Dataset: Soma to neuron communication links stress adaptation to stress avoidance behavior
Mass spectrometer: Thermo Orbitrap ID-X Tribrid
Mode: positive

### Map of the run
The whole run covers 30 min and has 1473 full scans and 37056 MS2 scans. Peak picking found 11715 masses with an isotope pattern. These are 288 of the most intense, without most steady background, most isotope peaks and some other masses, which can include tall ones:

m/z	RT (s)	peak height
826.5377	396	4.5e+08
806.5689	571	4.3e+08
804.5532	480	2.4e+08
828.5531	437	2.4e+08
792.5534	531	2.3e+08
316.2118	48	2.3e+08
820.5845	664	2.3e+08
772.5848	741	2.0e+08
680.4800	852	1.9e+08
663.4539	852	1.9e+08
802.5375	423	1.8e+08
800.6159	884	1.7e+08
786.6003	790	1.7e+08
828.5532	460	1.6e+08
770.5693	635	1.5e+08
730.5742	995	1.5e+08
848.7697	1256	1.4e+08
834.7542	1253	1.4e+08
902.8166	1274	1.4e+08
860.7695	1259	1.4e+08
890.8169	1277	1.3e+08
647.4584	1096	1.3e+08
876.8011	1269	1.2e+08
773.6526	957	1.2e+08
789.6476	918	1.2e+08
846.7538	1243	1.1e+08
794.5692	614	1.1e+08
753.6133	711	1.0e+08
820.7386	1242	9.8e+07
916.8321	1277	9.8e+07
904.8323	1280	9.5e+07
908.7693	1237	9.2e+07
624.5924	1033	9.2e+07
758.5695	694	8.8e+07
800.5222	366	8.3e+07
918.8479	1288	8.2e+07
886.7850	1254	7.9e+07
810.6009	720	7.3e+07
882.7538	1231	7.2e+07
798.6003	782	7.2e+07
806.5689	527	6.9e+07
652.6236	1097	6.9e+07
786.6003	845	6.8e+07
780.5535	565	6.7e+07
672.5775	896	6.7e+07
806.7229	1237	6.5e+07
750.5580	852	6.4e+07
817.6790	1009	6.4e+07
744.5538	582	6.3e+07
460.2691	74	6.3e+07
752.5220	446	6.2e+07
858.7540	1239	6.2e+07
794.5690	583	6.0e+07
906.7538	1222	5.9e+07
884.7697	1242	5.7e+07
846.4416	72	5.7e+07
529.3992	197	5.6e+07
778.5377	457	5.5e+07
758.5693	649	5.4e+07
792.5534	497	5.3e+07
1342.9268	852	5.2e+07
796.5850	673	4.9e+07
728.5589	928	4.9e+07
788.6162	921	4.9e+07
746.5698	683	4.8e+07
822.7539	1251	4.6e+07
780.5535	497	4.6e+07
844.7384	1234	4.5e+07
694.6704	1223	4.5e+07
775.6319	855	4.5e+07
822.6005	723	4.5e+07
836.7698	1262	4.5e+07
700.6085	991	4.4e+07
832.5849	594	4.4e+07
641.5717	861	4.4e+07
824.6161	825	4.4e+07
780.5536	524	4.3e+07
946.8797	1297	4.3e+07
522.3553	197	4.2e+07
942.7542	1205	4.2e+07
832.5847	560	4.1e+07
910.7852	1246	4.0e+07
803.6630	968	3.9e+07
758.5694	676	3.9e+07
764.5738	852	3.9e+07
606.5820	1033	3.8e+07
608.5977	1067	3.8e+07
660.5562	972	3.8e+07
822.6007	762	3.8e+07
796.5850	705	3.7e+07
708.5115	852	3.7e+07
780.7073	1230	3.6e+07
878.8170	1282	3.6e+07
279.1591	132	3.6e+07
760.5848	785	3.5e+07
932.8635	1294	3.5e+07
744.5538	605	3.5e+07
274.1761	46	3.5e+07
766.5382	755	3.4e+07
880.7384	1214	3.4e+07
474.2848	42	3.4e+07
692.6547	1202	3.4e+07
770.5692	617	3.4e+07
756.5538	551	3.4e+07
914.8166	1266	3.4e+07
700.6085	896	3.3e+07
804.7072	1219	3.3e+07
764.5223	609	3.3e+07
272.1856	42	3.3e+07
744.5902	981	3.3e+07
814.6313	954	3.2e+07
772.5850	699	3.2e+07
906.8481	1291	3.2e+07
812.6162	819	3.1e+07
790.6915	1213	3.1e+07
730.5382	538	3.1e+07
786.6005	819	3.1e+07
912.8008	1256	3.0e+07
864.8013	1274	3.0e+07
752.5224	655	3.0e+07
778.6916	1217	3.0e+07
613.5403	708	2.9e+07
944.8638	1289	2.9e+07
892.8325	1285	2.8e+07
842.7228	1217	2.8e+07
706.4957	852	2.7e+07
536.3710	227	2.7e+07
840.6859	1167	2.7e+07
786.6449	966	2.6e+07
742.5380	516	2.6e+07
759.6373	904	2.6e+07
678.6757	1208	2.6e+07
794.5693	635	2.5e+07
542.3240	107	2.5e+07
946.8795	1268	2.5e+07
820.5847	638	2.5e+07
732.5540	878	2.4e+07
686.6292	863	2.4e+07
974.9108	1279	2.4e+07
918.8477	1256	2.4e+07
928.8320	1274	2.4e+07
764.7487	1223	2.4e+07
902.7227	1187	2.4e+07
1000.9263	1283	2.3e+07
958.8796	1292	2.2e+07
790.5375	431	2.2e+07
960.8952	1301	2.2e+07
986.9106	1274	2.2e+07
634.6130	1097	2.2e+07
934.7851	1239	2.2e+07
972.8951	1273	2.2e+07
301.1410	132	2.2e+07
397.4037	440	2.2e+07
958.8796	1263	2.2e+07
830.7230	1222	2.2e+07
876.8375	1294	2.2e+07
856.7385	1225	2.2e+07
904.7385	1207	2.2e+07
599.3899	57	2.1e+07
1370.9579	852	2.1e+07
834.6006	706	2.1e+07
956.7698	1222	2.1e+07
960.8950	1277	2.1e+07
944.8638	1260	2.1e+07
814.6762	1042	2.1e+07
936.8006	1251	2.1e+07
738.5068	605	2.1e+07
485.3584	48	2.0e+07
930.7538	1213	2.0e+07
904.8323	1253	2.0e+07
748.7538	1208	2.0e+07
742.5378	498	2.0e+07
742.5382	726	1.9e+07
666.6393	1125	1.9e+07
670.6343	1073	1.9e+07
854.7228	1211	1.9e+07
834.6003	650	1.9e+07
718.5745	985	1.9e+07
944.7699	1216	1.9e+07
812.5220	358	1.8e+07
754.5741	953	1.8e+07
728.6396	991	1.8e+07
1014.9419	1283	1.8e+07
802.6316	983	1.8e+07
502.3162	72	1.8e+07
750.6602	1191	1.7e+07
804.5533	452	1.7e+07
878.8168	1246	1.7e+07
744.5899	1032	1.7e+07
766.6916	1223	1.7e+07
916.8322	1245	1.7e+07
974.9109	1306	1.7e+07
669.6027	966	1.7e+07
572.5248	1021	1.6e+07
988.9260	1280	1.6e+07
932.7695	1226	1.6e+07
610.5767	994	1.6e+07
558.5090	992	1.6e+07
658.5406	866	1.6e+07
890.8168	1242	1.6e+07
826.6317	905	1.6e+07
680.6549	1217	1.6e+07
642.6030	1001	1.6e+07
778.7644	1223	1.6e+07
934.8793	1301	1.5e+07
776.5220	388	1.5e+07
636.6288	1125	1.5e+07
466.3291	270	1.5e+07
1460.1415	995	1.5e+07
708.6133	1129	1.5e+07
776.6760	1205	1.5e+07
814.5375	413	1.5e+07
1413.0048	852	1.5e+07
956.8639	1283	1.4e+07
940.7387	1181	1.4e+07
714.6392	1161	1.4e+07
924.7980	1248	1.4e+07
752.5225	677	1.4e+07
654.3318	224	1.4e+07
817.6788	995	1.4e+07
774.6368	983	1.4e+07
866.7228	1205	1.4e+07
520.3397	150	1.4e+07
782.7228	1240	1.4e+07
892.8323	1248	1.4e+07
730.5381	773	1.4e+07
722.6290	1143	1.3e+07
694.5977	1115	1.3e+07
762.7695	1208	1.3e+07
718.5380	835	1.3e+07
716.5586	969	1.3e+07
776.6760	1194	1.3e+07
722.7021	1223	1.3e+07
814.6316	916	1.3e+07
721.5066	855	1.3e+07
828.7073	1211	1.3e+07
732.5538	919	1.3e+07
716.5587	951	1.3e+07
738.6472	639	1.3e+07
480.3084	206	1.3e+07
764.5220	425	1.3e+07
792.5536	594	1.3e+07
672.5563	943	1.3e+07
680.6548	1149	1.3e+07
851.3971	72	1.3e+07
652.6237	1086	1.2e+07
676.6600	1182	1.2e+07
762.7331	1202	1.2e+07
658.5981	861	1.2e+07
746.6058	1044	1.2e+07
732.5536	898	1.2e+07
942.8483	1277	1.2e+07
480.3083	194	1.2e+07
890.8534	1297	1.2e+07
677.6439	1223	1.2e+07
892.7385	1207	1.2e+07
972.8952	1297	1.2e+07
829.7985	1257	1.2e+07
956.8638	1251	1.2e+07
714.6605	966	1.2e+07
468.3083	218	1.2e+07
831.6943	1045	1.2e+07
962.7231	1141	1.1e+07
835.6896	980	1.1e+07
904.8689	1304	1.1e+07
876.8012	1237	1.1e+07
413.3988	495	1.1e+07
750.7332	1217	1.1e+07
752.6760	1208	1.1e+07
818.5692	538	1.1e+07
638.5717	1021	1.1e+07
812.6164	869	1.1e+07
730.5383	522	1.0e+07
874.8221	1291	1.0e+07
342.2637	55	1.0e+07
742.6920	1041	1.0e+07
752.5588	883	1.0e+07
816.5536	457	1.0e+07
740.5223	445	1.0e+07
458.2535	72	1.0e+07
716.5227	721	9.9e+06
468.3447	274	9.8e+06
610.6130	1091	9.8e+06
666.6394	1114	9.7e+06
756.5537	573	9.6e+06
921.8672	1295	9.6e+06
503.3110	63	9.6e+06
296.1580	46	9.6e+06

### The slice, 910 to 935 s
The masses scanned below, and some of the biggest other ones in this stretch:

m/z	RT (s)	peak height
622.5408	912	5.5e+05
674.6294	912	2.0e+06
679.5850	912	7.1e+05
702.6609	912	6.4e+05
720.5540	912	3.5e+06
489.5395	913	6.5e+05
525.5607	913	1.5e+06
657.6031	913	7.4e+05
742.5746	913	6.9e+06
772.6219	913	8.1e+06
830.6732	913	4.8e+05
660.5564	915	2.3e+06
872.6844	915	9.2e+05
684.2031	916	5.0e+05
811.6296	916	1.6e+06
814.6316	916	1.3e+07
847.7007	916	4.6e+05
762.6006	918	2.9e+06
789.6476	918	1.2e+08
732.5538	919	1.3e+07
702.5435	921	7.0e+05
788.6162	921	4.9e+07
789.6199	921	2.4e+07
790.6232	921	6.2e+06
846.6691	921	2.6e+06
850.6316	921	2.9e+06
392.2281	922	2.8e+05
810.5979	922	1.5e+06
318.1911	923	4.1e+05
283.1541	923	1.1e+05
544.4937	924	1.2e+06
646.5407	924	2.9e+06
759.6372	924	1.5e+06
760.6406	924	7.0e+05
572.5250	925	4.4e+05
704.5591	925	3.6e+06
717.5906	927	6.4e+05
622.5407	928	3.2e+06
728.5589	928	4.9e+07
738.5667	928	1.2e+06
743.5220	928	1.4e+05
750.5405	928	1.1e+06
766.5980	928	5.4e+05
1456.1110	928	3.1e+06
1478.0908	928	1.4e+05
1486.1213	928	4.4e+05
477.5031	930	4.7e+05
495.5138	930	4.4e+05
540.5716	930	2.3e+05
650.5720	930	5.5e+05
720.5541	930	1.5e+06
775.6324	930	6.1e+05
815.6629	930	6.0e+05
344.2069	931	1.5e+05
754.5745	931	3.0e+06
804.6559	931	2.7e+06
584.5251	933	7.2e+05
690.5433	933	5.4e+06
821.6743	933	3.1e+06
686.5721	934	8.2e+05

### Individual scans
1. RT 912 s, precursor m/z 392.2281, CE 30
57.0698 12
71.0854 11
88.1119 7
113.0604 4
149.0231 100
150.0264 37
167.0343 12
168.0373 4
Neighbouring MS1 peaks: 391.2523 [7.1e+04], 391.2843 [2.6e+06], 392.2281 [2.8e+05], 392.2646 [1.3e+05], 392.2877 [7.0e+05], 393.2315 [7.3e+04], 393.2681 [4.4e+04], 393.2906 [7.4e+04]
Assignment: Ion formula probably C18H34NO8+. This spectrum alone may not be enough to confirm it. The spectrum may be mixed.
Peak assignments:
57.0698 C4H9+
71.0854 C5H11+
149.0231 C8H5O3+
167.0343 C8H7O4+

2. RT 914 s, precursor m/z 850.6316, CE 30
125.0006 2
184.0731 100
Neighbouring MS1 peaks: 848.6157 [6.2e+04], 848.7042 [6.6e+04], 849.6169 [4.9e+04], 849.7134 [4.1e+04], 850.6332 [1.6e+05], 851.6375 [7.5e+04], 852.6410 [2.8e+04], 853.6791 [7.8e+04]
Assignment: C49H89NO8P+; most likely C49H88NO8P as [M+H]+. No structure assigned. Class: Glycerophospholipids.
Peak assignments:
184.0731 C5H15NO4P+

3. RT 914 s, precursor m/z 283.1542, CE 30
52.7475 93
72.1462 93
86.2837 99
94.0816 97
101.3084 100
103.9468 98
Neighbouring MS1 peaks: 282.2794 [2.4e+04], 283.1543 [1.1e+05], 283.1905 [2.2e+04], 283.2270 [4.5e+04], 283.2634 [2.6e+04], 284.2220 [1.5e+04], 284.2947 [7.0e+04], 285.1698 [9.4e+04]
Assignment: Ion formula probably C15H23O5+. This ion alone may not settle the call. Some main peaks are unassigned, so the spectrum may be mixed.

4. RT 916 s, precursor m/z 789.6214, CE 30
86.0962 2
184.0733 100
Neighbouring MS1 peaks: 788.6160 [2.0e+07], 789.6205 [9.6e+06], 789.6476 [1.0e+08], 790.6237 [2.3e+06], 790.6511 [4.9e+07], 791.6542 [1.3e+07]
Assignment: Likely the lipid PC 36:1 (C44H86NO8P, [M+H]+). What was isolated is the M+1 isotope of that ion. The spectrum may be mixed.

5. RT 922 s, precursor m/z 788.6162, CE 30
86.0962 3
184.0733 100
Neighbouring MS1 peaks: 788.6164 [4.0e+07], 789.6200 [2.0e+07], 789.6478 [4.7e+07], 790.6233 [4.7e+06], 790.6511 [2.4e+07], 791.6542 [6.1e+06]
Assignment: C44H87NO8P+; most likely C44H86NO8P as [M+H]+. No structure assigned.
Peak assignments:
184.0733 C5H15NO4P+

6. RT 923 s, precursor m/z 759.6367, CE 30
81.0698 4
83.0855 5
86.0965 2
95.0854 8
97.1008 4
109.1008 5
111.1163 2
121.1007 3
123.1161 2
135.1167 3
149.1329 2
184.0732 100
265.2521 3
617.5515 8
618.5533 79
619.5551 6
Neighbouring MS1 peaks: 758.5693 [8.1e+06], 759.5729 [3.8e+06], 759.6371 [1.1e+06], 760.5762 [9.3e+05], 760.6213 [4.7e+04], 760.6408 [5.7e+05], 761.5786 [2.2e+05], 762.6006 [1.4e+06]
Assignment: Likely the lipid SM 38:1;O2 (C43H87N2O6P, [M+H]+). The spectrum may be mixed.
Peak assignments:
81.0698 C6H9+
83.0855 C6H11+
95.0854 C7H11+
97.1008 C7H13+
109.1008 C8H13+
184.0732 C5H15NO4P+

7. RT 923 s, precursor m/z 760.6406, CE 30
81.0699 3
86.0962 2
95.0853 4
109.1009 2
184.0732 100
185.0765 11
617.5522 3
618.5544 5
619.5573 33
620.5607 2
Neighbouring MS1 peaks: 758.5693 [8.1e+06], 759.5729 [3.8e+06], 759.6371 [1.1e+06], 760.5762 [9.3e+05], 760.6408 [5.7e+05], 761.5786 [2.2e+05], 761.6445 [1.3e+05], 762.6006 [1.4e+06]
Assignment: [M+H]+ of SM 38:1;O2, C43H87N2O6P. What was isolated is the M+1 isotope of that ion. The spectrum may be mixed.

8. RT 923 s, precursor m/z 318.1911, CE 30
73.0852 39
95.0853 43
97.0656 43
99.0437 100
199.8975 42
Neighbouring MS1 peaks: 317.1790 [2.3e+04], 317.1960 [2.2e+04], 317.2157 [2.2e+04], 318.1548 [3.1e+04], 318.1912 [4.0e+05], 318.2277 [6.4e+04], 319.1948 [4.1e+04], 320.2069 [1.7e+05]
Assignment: Ion formula probably C15H28NO6+.
Peak assignments:
95.0853 C7H11+
97.0656 C6H9O+
99.0437 C5H7O2+

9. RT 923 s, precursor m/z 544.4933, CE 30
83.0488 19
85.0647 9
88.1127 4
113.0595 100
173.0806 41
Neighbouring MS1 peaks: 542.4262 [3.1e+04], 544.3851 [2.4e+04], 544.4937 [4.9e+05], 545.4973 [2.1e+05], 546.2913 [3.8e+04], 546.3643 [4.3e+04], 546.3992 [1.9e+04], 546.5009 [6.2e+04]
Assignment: C32H66NO5+; most likely C32H62O5 as [M+NH4]+. No structure assigned.
Peak assignments:
83.0488 C5H7O+
85.0647 C5H9O+
113.0595 C6H9O2+
173.0806 C8H13O4+

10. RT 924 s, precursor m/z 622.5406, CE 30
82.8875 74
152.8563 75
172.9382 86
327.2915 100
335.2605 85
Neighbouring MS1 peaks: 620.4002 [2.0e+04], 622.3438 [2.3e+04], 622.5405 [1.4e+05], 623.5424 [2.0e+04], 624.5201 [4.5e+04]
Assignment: Ion formula probably C38H72NO5+. Some main peaks are unassigned, so the spectrum may be mixed.

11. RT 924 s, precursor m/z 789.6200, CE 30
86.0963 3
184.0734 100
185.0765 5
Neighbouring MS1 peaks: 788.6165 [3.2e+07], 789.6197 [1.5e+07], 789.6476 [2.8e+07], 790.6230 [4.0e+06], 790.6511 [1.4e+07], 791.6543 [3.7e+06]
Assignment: [M+H]+ of PC 36:1, C44H86NO8P. What was isolated is the M+1 isotope of that ion. The spectrum may be mixed.

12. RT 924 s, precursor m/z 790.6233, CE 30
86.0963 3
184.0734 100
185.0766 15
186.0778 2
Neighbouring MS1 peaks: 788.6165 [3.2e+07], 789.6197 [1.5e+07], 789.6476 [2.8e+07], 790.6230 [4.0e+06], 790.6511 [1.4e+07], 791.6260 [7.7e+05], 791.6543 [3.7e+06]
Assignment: Likely the lipid PC 36:1 (C44H86NO8P, [M+H]+). What was isolated is the M+2 isotope of that ion. The spectrum may be mixed.

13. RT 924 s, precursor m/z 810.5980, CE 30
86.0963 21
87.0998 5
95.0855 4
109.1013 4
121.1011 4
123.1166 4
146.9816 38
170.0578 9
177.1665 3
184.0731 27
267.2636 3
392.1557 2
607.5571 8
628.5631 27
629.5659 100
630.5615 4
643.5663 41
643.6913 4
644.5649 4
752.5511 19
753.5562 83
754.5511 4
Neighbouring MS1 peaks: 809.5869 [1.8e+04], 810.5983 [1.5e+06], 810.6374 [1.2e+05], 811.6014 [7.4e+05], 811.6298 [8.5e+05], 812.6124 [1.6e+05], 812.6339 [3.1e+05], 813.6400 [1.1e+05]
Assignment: Ion formula C44H86NNaO8P+; adduct and structure open. A better scan would help confirm this.
Peak assignments:
86.0963 C5H12N+
95.0855 C7H11+
109.1013 C8H13+
146.9816 C2H5NaO4P+
628.5631 C39H75NNaO3+
643.5663 C42H75O4+

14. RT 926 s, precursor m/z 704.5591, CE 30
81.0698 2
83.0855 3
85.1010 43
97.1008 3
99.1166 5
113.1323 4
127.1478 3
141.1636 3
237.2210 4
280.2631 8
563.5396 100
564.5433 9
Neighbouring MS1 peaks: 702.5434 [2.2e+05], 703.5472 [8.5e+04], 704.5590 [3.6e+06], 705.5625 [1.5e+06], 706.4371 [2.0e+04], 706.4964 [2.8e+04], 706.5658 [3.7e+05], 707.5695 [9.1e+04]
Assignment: Ion formula C39H79NO7P+; adduct and structure open.
Peak assignments:
85.1010 C6H13+
99.1166 C7H15+
280.2631 C18H34NO+
563.5396 C37H71O3+

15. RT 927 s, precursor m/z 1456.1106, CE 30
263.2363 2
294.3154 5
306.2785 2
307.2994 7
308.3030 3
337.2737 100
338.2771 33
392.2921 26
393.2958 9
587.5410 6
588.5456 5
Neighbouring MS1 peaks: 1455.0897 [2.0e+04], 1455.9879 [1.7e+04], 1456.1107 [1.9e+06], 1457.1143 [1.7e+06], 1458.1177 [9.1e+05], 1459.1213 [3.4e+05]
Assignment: Likely the lipid PE O-36:3 (C41H78NO7P, [2M+H]+). This ion alone may not settle the call.
Peak assignments:
294.3154 C20H40N+
307.2994 C21H39O+
337.2737 C21H37O3+
392.2921 C20H43NO4P+

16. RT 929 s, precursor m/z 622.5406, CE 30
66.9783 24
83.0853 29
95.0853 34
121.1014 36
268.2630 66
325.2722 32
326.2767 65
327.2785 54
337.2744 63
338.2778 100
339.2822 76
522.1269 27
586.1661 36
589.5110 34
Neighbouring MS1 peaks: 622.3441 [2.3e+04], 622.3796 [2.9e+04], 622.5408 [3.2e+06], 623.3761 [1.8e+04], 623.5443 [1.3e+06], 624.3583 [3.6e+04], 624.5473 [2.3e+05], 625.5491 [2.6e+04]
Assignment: Ion formula probably C38H72NO5+.

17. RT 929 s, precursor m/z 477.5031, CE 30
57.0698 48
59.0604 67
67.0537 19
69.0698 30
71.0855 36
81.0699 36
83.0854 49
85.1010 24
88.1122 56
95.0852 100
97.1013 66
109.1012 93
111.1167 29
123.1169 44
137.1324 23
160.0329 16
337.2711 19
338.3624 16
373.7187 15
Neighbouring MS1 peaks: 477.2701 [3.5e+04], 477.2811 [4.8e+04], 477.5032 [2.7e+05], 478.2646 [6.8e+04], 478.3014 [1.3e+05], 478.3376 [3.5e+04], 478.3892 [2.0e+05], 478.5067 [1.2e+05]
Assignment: Small ions: 137.1324 C10H17+, 123.1169 C9H15+, 111.1167 C8H15+, 109.1012 C8H13+, 97.1013 C7H13+, 95.0852 C7H11+, 88.1122 C5H14N+, 85.1010 C6H13+, 83.0854 C6H11+, 81.0699 C6H9+, 71.0855 C5H11+, 69.0698 C5H9+, 67.0537 C5H7+, 59.0604 C2H7N2+, 57.0698 C4H9+. No confident formula. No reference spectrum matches. The spectrum may be mixed.

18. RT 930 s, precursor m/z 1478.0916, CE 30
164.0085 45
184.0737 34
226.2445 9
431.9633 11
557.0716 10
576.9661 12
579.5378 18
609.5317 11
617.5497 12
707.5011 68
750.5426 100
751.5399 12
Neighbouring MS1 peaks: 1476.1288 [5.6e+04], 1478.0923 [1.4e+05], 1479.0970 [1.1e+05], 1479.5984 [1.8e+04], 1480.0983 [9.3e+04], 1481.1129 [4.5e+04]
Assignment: Elutes with scan 15, and the two masses fit one molecule, C41H78NO7P, as [2M+H]+ there and [2M+Na]+ here. The ion is then C82H156N2NaO14P2+.

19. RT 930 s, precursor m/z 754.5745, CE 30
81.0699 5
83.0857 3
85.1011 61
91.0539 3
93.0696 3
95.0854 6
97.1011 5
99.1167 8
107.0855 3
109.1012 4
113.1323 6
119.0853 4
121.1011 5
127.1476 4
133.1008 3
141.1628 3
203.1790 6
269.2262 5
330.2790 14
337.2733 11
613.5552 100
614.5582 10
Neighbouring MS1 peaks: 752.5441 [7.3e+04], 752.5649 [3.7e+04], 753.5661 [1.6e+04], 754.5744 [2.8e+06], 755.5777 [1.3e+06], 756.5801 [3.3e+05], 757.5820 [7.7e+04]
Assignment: C43H81NO7P+; most likely C43H80NO7P as [M+H]+. No structure assigned.
Peak assignments:
81.0699 C6H9+
85.1011 C6H13+
95.0854 C7H11+
97.1011 C7H13+
99.1167 C7H15+
113.1323 C8H17+
119.0853 C9H11+
121.1011 C9H13+
127.1476 C9H19+
203.1790 C15H23+
269.2262 C20H29+
330.2790 C22H36NO+
337.2733 C21H37O3+
613.5552 C41H73O3+

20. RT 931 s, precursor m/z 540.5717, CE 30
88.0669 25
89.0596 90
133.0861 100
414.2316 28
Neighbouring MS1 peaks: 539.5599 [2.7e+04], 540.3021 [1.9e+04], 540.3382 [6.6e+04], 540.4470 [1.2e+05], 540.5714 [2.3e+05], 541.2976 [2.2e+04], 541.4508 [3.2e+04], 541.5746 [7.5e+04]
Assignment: Ion formula probably C35H74NO2+. A better scan would help confirm this. Some main peaks are unassigned, so the spectrum may be mixed.

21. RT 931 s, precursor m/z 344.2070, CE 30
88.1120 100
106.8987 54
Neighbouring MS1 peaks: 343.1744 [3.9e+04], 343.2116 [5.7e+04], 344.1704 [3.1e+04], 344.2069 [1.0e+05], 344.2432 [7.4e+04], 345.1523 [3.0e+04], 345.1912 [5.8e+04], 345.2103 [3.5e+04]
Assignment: Ion formula probably C17H30NO6+. This ion alone may not settle the call. The spectrum may be mixed.
Peak assignments:
88.1120 C5H14N+

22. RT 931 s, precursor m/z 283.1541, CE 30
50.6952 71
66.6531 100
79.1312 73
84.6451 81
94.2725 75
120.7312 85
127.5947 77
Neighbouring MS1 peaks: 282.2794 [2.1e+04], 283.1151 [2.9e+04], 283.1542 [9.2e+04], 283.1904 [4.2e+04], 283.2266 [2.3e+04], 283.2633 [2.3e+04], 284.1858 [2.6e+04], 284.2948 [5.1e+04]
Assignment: Ion formula probably C15H23O5+. This ion alone may not settle the call. Some main peaks are unassigned, so the spectrum may be mixed. The spectrum may be mixed.

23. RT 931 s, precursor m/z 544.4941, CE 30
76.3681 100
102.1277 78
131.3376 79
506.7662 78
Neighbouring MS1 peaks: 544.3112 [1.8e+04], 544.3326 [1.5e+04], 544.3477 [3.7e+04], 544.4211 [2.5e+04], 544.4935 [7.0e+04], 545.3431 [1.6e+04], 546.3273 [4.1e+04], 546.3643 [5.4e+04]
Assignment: Ion formula C32H66NO5+; adduct and structure open. A better scan would help confirm this. Some main peaks are unassigned, so the spectrum may be mixed. The spectrum may be mixed.

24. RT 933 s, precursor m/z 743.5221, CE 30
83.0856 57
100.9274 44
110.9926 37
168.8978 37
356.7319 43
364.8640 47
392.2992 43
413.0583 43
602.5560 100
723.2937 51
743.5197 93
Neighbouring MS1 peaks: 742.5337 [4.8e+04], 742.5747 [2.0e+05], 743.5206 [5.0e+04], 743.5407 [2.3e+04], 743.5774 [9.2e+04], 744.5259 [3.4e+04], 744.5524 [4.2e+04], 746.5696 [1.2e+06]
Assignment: Ion formula probably C46H72NaO6+. This ion alone may not settle the call. Some main peaks are unassigned, so the spectrum may be mixed. The spectrum may be mixed.

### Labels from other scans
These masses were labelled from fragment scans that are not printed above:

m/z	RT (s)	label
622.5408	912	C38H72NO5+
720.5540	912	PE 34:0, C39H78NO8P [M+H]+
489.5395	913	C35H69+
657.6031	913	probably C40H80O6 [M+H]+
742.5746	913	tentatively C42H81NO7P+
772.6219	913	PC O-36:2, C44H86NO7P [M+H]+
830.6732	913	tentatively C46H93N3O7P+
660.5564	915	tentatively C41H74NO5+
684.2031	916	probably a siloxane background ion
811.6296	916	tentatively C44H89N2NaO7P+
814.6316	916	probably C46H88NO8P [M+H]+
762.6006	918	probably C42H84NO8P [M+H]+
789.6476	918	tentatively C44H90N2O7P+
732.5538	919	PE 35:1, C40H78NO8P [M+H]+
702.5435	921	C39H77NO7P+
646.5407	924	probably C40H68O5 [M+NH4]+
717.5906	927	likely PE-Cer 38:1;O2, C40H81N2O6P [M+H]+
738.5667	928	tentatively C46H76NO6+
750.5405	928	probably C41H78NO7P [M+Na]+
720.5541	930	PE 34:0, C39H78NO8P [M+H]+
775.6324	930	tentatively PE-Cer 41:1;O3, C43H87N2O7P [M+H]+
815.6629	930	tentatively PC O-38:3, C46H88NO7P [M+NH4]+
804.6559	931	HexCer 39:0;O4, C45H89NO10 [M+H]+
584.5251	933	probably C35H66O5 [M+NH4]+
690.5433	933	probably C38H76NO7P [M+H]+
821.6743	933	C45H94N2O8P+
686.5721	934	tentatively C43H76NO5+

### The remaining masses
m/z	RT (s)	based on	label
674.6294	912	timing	probably [M+NH4]+ of the molecule that gives 657.6031 (C40H80O6)
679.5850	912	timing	probably [M+Na]+ of the molecule that gives 657.6031 (C40H80O6)
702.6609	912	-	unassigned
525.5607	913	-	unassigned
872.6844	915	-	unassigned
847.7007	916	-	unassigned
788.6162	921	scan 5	probably C44H86NO8P [M+H]+
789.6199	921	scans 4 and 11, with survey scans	probably an isotope peak of 788.6162
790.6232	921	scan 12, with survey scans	probably an isotope peak of 788.6162
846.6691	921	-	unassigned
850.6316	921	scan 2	probably C49H88NO8P [M+H]+
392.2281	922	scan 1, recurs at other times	tentatively C18H34NO8+ (the spectrum may be mixed) (perhaps background, or a peak's tail)
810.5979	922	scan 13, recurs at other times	probably C44H86NNaO8P+ (perhaps background, or a peak's tail)
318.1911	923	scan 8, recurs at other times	tentatively C15H28NO6+ (perhaps background, or a peak's tail)
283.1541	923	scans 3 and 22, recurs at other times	tentatively C15H23O5+ (the spectrum may be mixed) (perhaps background, or a peak's tail)
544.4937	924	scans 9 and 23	probably C32H62O5 [M+NH4]+
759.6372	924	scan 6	likely SM 38:1;O2, C43H87N2O6P [M+H]+ (the spectrum may be mixed)
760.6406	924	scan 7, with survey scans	probably an isotope peak of 759.6372
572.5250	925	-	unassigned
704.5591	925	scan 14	C39H79NO7P+
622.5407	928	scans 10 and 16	tentatively C38H72NO5+ (the spectrum may be mixed)
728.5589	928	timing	probably [M+H]+ of the molecule that gives 1456.1110 (likely PE O-36:3)
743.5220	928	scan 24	tentatively C46H72NaO6+ (the spectrum may be mixed)
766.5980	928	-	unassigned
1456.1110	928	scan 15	likely PE O-36:3, C41H78NO7P [2M+H]+
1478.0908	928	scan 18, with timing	probably [2M+Na]+ of the molecule that gives 1456.1110 (likely PE O-36:3)
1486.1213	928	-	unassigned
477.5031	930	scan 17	unassigned
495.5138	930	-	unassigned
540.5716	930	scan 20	tentatively C35H74NO2+ (the spectrum may be mixed)
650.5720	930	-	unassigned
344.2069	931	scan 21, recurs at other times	tentatively C17H30NO6+ (the spectrum may be mixed) (perhaps background, or a peak's tail)
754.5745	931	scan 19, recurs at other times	probably C43H80NO7P [M+H]+ (perhaps background, or a peak's tail)

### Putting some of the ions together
- At 913 s, 3 masses probably come from one molecule, C40H80O6: 657.6031 [M+H]+, 679.5850 [M+Na]+ and 674.6294 [M+NH4]+.
- At 928 s, 3 masses probably come from one molecule, likely PE O-36:3 (C41H78NO7P): 1456.1110 [2M+H]+, 728.5589 [M+H]+ and 1478.0908 [2M+Na]+.